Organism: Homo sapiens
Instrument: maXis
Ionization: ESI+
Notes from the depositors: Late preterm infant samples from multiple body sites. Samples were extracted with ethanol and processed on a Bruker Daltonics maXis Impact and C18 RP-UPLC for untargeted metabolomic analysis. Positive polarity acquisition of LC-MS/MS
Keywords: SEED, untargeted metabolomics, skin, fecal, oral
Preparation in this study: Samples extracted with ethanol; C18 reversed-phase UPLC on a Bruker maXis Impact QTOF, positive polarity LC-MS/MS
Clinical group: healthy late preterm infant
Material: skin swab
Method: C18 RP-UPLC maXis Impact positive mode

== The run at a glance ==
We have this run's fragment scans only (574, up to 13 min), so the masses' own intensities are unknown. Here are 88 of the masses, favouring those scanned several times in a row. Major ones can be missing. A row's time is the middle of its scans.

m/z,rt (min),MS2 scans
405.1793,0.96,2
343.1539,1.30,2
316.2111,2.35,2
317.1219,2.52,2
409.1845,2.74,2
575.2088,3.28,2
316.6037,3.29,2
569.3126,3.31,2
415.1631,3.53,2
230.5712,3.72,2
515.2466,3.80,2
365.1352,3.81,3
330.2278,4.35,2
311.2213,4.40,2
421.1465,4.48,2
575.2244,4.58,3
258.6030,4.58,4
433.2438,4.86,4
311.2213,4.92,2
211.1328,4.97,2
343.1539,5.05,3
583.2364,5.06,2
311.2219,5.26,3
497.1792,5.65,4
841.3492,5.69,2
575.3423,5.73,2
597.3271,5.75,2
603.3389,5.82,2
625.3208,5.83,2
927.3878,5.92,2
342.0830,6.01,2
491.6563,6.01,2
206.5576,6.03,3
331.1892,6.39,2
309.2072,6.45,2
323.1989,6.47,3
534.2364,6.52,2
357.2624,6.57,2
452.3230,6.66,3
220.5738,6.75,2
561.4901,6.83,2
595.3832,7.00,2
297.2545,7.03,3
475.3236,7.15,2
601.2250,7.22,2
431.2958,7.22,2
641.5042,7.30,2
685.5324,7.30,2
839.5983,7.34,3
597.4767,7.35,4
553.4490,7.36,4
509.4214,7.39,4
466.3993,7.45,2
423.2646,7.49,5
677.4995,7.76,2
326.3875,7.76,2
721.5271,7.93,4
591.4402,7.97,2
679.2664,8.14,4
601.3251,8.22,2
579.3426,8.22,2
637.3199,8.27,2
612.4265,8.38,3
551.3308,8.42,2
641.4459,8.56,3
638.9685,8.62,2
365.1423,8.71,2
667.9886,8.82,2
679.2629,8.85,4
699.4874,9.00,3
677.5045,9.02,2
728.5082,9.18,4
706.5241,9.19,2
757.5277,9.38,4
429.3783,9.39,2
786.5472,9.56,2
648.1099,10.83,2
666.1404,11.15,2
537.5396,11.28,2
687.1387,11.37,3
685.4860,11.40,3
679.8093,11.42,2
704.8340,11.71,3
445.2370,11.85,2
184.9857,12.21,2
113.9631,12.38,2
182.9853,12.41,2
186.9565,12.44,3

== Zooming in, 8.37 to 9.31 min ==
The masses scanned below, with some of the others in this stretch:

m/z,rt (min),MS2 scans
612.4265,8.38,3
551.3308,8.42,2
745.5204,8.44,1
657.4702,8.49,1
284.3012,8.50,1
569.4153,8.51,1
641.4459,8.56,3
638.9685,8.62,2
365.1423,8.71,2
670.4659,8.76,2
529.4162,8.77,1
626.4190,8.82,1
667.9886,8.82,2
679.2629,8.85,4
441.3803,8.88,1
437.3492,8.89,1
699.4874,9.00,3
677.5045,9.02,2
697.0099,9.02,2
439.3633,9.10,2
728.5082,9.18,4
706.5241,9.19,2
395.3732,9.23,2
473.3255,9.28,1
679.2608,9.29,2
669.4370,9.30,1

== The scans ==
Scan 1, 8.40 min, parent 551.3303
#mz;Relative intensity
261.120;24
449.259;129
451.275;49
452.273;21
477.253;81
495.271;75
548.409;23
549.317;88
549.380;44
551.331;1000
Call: Ion C33H44FN2O4+, likely [M+H]+ of C33H43FN2O4; structure open. A better scan would help confirm this. (p = 0.71).
Candidates for C33H43FN2O4 [M+H]+, with the chance of each: Cc1nc2c(cc(C3CCC(C)(C)CC3)n2C)c(-c2cc(F)c3c(c2C)CCCO3)c1C(OC(C)(C)C)C(=O)O, p=0.27 | other, p=0.73
Peak formulas, by exact mass: 551.331 C33H44FN2O4+ precursor | 495.271 C29H36FN2O4+ (loss of C4H8) | 477.253 C29H34FN2O3+ (loss of C4H10O) | 452.273 C32H35FN+

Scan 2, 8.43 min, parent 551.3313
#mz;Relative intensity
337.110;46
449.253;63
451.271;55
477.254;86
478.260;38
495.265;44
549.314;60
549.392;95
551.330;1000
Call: Ion C33H44FN2O4+, likely [M+H]+ of C33H43FN2O4; structure open. A better scan would help confirm this. (p = 0.70).
Candidates for C33H43FN2O4 [M+H]+, with the chance of each: Cc1nc2c(cc(C3CCC(C)(C)CC3)n2C)c(-c2cc(F)c3c(c2C)CCCO3)c1C(OC(C)(C)C)C(=O)O, p=0.27 | other, p=0.73
Peak formulas, by exact mass: 551.330 C33H44FN2O4+ precursor | 495.265 C29H36FN2O4+ (loss of C4H8) | 477.254 C29H34FN2O3+ (loss of C4H10O) | 449.253 C29H34FO3+ (loss of C4H10N2O)

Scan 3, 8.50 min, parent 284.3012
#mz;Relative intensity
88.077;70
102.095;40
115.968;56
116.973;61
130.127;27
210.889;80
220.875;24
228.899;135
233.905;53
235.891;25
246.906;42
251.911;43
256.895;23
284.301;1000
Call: Likely inorganic or metal-containing ion. (p = 0.80)

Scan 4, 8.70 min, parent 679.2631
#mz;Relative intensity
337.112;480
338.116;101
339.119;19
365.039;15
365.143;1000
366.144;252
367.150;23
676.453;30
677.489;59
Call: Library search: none. Ranked ion formulas (unconfirmed): C33H43O15+ 0.26.

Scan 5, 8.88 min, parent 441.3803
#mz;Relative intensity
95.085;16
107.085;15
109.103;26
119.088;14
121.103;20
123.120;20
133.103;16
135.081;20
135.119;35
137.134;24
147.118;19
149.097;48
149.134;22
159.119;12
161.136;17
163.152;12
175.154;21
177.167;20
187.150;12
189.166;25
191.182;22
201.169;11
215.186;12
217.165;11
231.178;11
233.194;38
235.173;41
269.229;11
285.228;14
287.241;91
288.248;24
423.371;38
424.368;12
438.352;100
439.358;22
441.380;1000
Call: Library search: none. No formula scored well. Losses from the precursor: H2O to 423.371. Fragments with one fitting formula: 149.134 C11H17+, 137.134 C10H17+, 121.103 C9H13+, 109.103 C8H13+.

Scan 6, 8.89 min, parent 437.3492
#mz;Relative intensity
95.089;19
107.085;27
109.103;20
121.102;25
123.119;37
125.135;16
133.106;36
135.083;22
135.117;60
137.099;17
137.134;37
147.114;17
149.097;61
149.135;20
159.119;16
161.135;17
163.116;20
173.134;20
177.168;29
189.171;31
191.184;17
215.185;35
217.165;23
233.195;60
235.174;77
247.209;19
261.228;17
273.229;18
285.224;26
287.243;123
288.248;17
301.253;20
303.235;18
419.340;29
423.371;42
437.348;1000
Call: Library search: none. No formula scored well. Losses from the precursor: H2O to 419.340. Fragments with one fitting formula: 137.134 C10H17+, 123.119 C9H15+, 121.102 C9H13+, 109.103 C8H13+.

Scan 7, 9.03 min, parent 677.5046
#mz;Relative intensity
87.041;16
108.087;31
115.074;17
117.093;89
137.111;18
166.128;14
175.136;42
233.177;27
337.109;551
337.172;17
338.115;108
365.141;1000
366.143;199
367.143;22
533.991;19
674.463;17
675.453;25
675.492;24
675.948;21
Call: Ion formula probably C37H70N2NaO7+. A better scan would help confirm this.

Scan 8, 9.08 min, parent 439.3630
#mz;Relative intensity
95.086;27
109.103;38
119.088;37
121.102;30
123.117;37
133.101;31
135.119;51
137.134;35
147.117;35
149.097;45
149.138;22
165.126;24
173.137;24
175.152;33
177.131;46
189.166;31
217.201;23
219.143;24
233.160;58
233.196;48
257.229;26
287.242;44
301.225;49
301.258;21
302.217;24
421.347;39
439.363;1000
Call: Composition C30H47O2+; not identified further. A better scan would help confirm this.

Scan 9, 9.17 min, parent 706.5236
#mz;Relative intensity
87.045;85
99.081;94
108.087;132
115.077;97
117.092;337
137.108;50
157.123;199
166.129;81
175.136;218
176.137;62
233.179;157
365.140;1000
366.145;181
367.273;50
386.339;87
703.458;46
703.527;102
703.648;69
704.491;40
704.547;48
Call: Ion formula probably C41H73NO6P+. This ion alone may not settle the call.

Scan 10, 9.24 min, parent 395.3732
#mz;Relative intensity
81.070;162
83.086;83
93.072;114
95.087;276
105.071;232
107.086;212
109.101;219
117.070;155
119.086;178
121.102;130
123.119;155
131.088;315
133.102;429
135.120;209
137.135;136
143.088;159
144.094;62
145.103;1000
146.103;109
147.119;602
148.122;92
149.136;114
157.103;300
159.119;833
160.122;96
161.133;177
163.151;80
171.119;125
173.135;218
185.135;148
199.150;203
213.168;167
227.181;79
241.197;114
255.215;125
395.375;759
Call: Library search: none. No formula scored well. Fragments with one fitting formula: 123.119 C9H15+, 121.102 C9H13+, 95.087 C7H11+, 93.072 C7H9+, 83.086 C6H11+.

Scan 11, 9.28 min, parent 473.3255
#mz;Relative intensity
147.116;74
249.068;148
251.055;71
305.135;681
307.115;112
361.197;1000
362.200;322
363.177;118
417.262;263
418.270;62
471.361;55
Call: Ion C29H46O3P+, likely [M+H]+ of C29H45O3P; structure open.

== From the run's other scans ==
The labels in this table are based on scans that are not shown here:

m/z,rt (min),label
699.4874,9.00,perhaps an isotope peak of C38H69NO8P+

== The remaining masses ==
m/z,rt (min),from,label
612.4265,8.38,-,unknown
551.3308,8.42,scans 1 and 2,probably C33H43FN2O4 [M+H]+
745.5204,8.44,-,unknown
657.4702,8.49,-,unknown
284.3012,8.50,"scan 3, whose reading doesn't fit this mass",unknown
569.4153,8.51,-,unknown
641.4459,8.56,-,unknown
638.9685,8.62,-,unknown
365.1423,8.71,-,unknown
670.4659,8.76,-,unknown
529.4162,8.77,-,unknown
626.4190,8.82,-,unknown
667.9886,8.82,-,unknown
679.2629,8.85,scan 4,unknown
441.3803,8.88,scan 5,unknown
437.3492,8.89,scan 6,unknown
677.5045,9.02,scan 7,tentatively C37H70N2NaO7+
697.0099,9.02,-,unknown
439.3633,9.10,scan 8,probably C30H47O2+
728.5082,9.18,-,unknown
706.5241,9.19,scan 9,tentatively C41H73NO6P+
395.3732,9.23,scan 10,unknown
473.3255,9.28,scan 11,probably C29H45O3P [M+H]+
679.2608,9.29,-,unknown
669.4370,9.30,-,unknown